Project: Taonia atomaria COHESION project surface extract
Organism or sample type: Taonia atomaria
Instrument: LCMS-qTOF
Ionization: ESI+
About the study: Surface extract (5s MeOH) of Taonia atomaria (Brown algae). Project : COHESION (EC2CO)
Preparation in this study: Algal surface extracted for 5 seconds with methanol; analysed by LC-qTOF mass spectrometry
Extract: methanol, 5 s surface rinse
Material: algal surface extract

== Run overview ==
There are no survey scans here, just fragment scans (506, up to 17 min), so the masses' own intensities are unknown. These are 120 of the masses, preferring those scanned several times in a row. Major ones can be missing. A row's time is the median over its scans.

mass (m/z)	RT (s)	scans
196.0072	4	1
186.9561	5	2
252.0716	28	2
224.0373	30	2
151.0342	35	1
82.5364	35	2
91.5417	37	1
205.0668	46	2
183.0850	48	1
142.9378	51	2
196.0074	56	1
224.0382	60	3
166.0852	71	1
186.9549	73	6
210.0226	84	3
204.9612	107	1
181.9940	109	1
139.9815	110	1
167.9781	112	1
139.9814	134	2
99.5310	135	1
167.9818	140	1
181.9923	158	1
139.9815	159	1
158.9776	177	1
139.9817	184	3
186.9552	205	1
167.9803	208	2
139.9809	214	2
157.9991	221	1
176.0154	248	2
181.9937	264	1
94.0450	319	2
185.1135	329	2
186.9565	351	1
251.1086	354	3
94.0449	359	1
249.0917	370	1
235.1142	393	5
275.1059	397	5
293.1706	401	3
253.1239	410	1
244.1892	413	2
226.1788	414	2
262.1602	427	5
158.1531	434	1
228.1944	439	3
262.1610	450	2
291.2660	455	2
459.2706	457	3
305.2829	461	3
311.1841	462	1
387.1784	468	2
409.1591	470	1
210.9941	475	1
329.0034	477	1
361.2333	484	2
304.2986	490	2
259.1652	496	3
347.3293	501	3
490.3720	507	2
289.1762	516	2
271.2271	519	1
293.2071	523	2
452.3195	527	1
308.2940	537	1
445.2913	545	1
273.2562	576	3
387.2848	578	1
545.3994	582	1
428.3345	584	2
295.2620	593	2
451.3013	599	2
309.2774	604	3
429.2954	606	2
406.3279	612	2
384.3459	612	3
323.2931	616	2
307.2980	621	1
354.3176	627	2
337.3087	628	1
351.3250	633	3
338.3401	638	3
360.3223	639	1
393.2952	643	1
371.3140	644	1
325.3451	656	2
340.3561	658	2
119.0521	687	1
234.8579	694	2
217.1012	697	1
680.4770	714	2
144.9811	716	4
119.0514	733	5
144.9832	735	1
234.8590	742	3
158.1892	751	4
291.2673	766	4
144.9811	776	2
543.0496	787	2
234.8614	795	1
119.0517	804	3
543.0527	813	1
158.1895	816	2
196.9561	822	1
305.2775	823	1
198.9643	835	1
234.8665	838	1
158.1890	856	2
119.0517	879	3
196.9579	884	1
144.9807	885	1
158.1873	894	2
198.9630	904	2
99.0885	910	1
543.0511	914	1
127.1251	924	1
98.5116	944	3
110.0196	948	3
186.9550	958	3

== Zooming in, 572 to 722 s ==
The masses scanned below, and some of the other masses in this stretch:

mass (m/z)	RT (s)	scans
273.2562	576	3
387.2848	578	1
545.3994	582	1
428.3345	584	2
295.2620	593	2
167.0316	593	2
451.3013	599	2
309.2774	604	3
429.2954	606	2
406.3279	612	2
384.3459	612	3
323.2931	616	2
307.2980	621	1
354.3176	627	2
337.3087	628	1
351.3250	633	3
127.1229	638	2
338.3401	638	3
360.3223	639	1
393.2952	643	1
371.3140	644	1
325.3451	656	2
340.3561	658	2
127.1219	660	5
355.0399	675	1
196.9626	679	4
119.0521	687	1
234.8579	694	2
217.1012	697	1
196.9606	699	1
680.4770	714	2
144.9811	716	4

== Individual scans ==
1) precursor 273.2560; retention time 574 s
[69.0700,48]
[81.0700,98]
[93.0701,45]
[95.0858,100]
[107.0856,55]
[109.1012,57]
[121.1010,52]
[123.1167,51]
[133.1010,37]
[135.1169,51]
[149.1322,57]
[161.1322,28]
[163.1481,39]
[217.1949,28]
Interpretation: The ion is C20H33+. (p = 1.00).
Annotated peaks:
- 217.1949: C16H25+
- 163.1481: C12H19+
- 161.1322: C12H17+
- 149.1322: C11H17+
- 135.1169: C10H15+
- 133.1010: C10H13+
- 123.1167: C9H15+
- 121.1010: C9H13+
- 109.1012: C8H13+
- 107.0856: C8H11+
- 95.0858: C7H11+
- 93.0701: C7H9+
- 81.0700: C6H9+
- 69.0700: C5H9+

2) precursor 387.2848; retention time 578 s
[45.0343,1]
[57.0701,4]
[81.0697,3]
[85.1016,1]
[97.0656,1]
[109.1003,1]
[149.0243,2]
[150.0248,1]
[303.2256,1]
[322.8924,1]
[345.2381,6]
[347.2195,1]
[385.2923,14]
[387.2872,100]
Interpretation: Fragments with one fitting formula: 109.1003 C8H13+, 97.0656 C6H9O+, 85.1016 C6H13+, 81.0697 C6H9+, 57.0701 C4H9+, 45.0343 C2H5O+.

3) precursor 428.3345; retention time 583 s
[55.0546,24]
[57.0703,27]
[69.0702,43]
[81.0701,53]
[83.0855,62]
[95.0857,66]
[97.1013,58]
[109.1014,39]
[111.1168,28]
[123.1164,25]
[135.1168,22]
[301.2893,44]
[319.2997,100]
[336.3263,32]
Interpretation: The ion is C24H46NO5+. (p = 0.98).
Annotated peaks:
- 336.3263: C22H42NO+
- 319.2997: C22H39O+
- 301.2893: C22H37+
- 135.1168: C10H15+
- 123.1164: C9H15+
- 111.1168: C8H15+
- 109.1014: C8H13+
- 97.1013: C7H13+
- 95.0857: C7H11+
- 83.0855: C6H11+
- 81.0701: C6H9+
- 69.0702: C5H9+
- 57.0703: C4H9+
- 55.0546: C4H7+

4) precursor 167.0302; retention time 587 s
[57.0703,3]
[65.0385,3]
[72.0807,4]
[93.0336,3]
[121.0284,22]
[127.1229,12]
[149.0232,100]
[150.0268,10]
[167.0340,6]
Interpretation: Ion C8H7O4+, likely [M+H]+ of C8H6O4; structure open. (p = 0.84).
Structure candidates for C8H6O4 [M+H]+, most likely first:
- Terephthalic acid, O=C(O)c1ccc(C(=O)O)cc1 (10%)
- 3-(2-formylfuran-3-yl)prop-2-enoic acid, O=Cc1occc1C=CC(=O)O (5%)
- something else (85%)
Annotated peaks:
- 167.0340: C8H7O4+ precursor
- 149.0232: C8H5O3+
- 121.0284: C7H5O2+

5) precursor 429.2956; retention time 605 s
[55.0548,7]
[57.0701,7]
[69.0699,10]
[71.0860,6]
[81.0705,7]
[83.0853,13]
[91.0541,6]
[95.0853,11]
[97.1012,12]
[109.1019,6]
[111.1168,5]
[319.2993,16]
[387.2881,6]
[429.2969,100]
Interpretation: Tentative composition C25H42NaO4+. This ion alone may not settle the call. (p = 0.64).
Annotated peaks:
- 429.2969: C25H42NaO4+ precursor
- 387.2881: C23H40NaO3+
- 319.2993: C22H39O+
- 111.1168: C8H15+
- 109.1019: C8H13+
- 97.1012: C7H13+
- 95.0853: C7H11+
- 91.0541: C7H7+
- 83.0853: C6H11+
- 81.0705: C6H9+
- 71.0860: C5H11+
- 69.0699: C5H9+
- 57.0701: C4H9+
- 55.0548: C4H7+

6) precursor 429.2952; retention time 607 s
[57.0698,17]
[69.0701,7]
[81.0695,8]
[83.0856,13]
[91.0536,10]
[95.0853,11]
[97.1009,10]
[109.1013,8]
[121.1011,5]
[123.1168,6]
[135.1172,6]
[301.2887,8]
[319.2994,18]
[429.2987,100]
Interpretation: Ion C25H42NaO4+, likely [M+Na]+ of C25H42O4; structure open. This ion alone may not settle the call. (p = 0.73).
Annotated peaks:
- 429.2987: C25H42NaO4+ precursor
- 319.2994: C22H39O+
- 301.2887: C22H37+
- 135.1172: C10H15+
- 123.1168: C9H15+
- 121.1011: C9H13+
- 109.1013: C8H13+
- 97.1009: C7H13+
- 95.0853: C7H11+
- 91.0536: C7H7+
- 83.0856: C6H11+
- 81.0695: C6H9+
- 69.0701: C5H9+
- 57.0698: C4H9+

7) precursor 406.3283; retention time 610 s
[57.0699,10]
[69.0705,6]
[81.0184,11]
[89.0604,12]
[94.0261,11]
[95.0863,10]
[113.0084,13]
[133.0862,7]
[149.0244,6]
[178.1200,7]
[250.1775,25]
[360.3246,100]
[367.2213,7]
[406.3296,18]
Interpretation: Ion C25H44NO3+, likely [M+H]+ of C25H43NO3; structure open. (p = 0.81).
Structure candidates for C25H43NO3 [M+H]+, most likely first:
- 2-amino-3-(4-hexadecoxyphenyl)propanoic acid, CCCCCCCCCCCCCCCCOc1ccc(CC(N)C(=O)O)cc1 (20%)
- 2-(1-methyl-4-octadecanoylpyrrol-2-yl)acetic acid, CCCCCCCCCCCCCCCCCC(=O)c1cc(CC(=O)O)n(C)c1 (5%)
- something else (75%)
Annotated peaks:
- 406.3296: C25H44NO3+ precursor
- 360.3246: C24H42NO+
- 95.0863: C7H11+
- 69.0705: C5H9+
- 57.0699: C4H9+

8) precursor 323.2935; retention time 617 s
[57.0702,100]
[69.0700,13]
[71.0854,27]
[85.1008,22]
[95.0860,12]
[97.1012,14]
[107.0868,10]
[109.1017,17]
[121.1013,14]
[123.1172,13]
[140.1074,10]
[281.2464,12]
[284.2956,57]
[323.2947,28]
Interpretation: Tentative composition C21H39O2+. May be an in-source fragment. (p = 0.75).
Annotated peaks:
- 323.2947: C21H39O2+ precursor
- 281.2464: C18H33O2+
- 123.1172: C9H15+
- 121.1013: C9H13+
- 109.1017: C8H13+
- 97.1012: C7H13+
- 95.0860: C7H11+
- 85.1008: C6H13+
- 71.0854: C5H11+
- 69.0700: C5H9+
- 57.0702: C4H9+

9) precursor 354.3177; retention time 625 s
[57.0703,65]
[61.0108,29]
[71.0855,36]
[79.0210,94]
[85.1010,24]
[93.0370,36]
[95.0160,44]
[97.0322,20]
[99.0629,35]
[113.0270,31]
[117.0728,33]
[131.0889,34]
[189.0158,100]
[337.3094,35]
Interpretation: Fragments with one fitting formula: 85.1010 C6H13+, 71.0855 C5H11+, 57.0703 C4H9+.

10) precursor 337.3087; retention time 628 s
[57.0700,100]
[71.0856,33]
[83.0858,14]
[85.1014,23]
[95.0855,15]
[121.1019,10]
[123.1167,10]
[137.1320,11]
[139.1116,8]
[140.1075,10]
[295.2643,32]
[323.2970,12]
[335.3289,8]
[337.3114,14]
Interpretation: The ion is C22H41O2+. (p = 0.99).
Annotated peaks:
- 337.3114: C22H41O2+ precursor
- 295.2643: C19H35O2+
- 139.1116: C9H15O+
- 137.1320: C10H17+
- 123.1167: C9H15+
- 121.1019: C9H13+
- 95.0855: C7H11+
- 85.1014: C6H13+
- 83.0858: C6H11+
- 71.0856: C5H11+
- 57.0700: C4H9+

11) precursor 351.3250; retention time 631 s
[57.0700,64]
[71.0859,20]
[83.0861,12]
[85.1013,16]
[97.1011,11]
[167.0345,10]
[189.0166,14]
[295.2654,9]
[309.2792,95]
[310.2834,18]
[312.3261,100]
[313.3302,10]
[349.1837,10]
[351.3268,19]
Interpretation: Neutral losses: C3H6 to 309.2792. Fragments with one fitting formula: 97.1011 C7H13+, 85.1013 C6H13+, 83.0861 C6H11+, 71.0859 C5H11+, 57.0700 C4H9+.

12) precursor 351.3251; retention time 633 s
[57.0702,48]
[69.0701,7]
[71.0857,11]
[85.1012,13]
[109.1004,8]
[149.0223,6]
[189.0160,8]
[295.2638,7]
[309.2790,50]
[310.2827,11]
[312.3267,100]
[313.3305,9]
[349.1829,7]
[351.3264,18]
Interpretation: Fragments with one fitting formula: 109.1004 C8H13+, 85.1012 C6H13+, 71.0857 C5H11+, 69.0701 C5H9+, 57.0702 C4H9+.

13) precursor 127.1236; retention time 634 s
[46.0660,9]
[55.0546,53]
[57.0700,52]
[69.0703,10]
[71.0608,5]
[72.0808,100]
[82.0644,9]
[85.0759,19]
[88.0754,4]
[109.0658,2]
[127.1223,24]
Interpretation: Ion C7H15N2+, likely [M+H]+ of C7H14N2; structure open. (p = 0.90).
Annotated peaks:
- 127.1223: C7H15N2+ precursor
- 85.0759: C4H9N2+
- 82.0644: C5H8N+
- 72.0808: C4H10N+
- 71.0608: C3H7N2+
- 69.0703: C5H9+
- 57.0700: C4H9+
- 55.0546: C4H7+
- 46.0660: C2H8N+

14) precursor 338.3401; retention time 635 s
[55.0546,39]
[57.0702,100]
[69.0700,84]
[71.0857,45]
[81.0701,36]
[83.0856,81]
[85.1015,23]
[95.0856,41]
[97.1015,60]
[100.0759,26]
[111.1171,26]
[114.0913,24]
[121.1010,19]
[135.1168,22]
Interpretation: Ion C22H44NO+, likely [M+H]+ of C22H43NO; structure open. (p = 0.89).
Annotated peaks:
- 135.1168: C10H15+
- 121.1010: C9H13+
- 114.0913: C6H12NO+
- 111.1171: C8H15+
- 100.0759: C5H10NO+
- 97.1015: C7H13+
- 95.0856: C7H11+
- 85.1015: C6H13+
- 83.0856: C6H11+
- 81.0701: C6H9+
- 71.0857: C5H11+
- 69.0700: C5H9+
- 57.0702: C4H9+
- 55.0546: C4H7+

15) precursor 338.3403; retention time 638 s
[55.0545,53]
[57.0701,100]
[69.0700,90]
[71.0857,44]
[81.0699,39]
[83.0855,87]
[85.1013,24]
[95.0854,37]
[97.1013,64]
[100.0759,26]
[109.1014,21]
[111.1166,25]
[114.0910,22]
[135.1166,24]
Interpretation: Ion C22H44NO+, likely [M+H]+ of C22H43NO; structure open. (p = 0.90). Likely class: Fatty Acyls.
Annotated peaks:
- 135.1166: C10H15+
- 114.0910: C6H12NO+
- 111.1166: C8H15+
- 109.1014: C8H13+
- 100.0759: C5H10NO+
- 97.1013: C7H13+
- 95.0854: C7H11+
- 85.1013: C6H13+
- 83.0855: C6H11+
- 81.0699: C6H9+
- 71.0857: C5H11+
- 69.0700: C5H9+
- 57.0701: C4H9+
- 55.0545: C4H7+

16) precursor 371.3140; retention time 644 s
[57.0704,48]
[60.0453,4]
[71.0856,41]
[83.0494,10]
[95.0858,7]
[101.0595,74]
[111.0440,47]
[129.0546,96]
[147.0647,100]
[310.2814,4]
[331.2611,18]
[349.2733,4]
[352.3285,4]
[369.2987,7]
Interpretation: Formula C22H42O4, ion [M+H]+. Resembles Di(2-ethylhexyl) adipate (CCCCC(CC)COC(=O)CCCCC(=O)OCC(CC)CCCC) but not peak for peak; possibly an isomer.
Annotated peaks:
- 147.0647: C6H11O4+
- 129.0546: C6H9O3+
- 111.0440: C6H7O2+
- 101.0595: C5H9O2+
- 83.0494: C5H7O+
- 71.0856: C5H11+
- 57.0704: C4H9+

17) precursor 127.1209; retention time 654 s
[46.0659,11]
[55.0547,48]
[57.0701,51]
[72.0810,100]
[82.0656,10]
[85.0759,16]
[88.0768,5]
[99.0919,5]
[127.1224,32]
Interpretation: Neutral losses: C3H6 to 85.0759. Fragments with one fitting formula: 85.0759 C4H9N2+, 46.0659 C2H8N+.

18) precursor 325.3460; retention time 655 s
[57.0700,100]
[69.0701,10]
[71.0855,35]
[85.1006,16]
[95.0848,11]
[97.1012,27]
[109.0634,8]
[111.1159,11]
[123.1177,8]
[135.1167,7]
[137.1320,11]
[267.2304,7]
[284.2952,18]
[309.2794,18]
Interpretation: Ranked ion formulas (unconfirmed): C22H45O+ 0.47. Fragments with one fitting formula: 123.1177 C9H15+, 111.1159 C8H15+, 97.1012 C7H13+, 95.0848 C7H11+, 85.1006 C6H13+, 71.0855 C5H11+, 69.0701 C5H9+, 57.0700 C4H9+.

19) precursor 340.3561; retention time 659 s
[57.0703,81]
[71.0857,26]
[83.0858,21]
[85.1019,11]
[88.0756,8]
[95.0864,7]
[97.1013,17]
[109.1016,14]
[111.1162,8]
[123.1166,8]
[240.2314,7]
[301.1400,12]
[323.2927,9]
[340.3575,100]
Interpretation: Tentative composition C22H46NO+. The call may need more than this one scan. (p = 0.72).
Annotated peaks:
- 340.3575: C22H46NO+ precursor
- 240.2314: C15H30NO+
- 123.1166: C9H15+
- 111.1162: C8H15+
- 109.1016: C8H13+
- 97.1013: C7H13+
- 95.0864: C7H11+
- 88.0756: C4H10NO+
- 85.1019: C6H13+
- 83.0858: C6H11+
- 71.0857: C5H11+
- 57.0703: C4H9+

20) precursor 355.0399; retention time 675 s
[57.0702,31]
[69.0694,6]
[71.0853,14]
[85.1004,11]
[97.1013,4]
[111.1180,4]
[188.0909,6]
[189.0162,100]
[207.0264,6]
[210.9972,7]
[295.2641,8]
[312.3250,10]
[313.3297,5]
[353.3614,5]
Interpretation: Tentative composition C16H12NaO8+. (p = 0.77).
Annotated peaks:
- 207.0264: C8H8NaO5+
- 189.0162: C8H6NaO4+

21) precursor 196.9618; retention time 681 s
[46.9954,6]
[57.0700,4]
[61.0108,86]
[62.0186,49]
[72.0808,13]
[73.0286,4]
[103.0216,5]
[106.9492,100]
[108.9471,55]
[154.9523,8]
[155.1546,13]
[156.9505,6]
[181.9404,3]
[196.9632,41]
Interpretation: Tentative composition C5H10BrOS+. (p = 0.61).
Structure candidates for C5H10BrOS [M]+, most likely first:
- C[S+](C)CC(=O)CBr (in silico) (5%)
- CC(Br)C(=O)[S+](C)C (in silico) (4%)
- CC(=O)C(Br)[S+](C)C (in silico) (3%)
- something else (88%)
Annotated peaks:
- 196.9632: C5H10BrOS+ precursor
- 154.9523: C3H8BrS+
- 106.9492: C2H4Br+
- 103.0216: C4H7OS+
- 61.0108: C2H5S+
- 46.9954: CH3S+

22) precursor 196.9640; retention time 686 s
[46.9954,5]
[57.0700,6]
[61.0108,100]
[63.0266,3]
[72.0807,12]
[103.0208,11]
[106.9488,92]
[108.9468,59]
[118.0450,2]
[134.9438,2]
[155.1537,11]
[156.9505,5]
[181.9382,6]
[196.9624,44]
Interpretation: No confident match or formula.

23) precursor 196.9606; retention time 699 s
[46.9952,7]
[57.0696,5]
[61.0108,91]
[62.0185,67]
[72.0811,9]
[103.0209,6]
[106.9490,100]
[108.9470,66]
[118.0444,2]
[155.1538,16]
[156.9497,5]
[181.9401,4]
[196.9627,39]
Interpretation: No confident match or formula.

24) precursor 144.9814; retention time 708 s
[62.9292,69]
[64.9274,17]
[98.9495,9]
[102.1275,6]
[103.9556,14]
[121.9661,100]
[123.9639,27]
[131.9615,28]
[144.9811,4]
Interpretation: Likely inorganic or metal-containing ion. (p = 0.80)

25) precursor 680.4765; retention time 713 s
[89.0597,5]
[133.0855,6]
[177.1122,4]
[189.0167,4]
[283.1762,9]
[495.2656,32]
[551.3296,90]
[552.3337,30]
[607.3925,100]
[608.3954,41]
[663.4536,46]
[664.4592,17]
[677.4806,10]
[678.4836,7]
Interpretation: Likely Tris(2,4-di-tert-butylphenyl)phosphate, CC(C)(C)c1ccc(OP(=O)(Oc2ccc(C(C)(C)C)cc2C(C)(C)C)Oc2ccc(C(C)(C)C)cc2C(C)(C)C)c(C(C)(C)C)c1 (C42H63O4P, [M+NH4]+). (p = 0.78).
Structure candidates for C42H63O4P [M+NH4]+, most likely first:
- Tris(2,4-di-tert-butylphenyl)phosphate, CC(C)(C)c1ccc(OP(=O)(Oc2ccc(C(C)(C)C)cc2C(C)(C)C)Oc2ccc(C(C)(C)C)cc2C(C)(C)C)c(C(C)(C)C)c1 (78%)
- something else (22%)
Annotated peaks:
- 663.4536: C42H64O4P+
- 607.3925: C38H56O4P+
- 551.3296: C34H48O4P+
- 495.2656: C30H40O4P+

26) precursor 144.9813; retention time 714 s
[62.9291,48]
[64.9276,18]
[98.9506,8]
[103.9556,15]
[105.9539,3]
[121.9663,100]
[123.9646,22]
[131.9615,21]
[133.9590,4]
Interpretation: Likely inorganic or metal-containing ion. (p = 0.80)

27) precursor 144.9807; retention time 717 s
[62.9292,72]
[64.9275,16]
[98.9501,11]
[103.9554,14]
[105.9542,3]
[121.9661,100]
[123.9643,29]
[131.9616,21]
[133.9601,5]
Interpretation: Likely inorganic or metal-containing ion. (p = 0.80)

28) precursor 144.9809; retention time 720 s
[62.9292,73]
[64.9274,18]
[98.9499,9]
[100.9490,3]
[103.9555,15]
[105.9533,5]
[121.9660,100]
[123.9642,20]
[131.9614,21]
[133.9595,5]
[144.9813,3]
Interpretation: Likely inorganic or metal-containing ion. (p = 0.80)

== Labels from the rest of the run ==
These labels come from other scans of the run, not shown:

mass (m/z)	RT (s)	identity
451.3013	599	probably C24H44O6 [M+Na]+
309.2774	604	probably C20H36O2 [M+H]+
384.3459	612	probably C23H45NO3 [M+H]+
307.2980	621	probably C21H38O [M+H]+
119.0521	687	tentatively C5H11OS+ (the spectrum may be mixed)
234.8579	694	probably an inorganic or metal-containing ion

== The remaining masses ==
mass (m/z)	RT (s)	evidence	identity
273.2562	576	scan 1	C20H33+
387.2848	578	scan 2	unknown
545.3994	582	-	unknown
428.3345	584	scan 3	C24H46NO5+
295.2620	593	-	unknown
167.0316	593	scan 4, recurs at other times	probably C8H6O4 [M+H]+ (perhaps background, or a peak's tail)
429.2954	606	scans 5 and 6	probably C25H42O4 [M+Na]+
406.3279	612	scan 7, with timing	probably C25H43NO3 [M+H]+, though it may just be [M+Na]+ of the molecule that gives 384.3459 (C23H45NO3)
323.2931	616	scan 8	tentatively C21H39O2+
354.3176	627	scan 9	unknown
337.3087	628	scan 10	C22H41O2+
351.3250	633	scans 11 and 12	unknown
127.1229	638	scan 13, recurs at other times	probably C7H14N2 [M+H]+ (perhaps background, or a peak's tail)
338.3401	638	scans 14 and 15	probably C22H43NO [M+H]+
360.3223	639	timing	probably [M+Na]+ of the molecule that gives 338.3401 (C22H43NO)
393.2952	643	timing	probably [M+Na]+ of the molecule that gives 371.3140 (tentatively Di(2-ethylhexyl) adipate or an isomer), usually a lab contaminant
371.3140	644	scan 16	tentatively Di(2-ethylhexyl) adipate or an isomer, C22H42O4 [M+H]+, usually a lab contaminant
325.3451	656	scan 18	unknown
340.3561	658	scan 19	tentatively C22H46NO+
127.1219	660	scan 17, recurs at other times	unknown (perhaps background, or a peak's tail)
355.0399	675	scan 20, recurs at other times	tentatively C16H12NaO8+ (perhaps background, or a peak's tail)
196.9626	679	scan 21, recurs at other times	tentatively C5H10BrOS+ (perhaps background, or a peak's tail)
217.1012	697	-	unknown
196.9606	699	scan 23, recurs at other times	unknown (perhaps background, or a peak's tail)
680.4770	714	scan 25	likely Tris(2,4-di-tert-butylphenyl)phosphate, C42H63O4P [M+NH4]+, usually a lab contaminant
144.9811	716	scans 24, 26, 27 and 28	probably an inorganic or metal-containing ion

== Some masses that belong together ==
- At 638 s, 2 masses probably come from one molecule, C22H43NO: 338.3401 [M+H]+ and 360.3223 [M+Na]+.
- At 644 s, 2 masses probably come from one molecule, tentatively Di(2-ethylhexyl) adipate or an isomer (C22H42O4), usually a lab contaminant: 371.3140 [M+H]+ and 393.2952 [M+Na]+.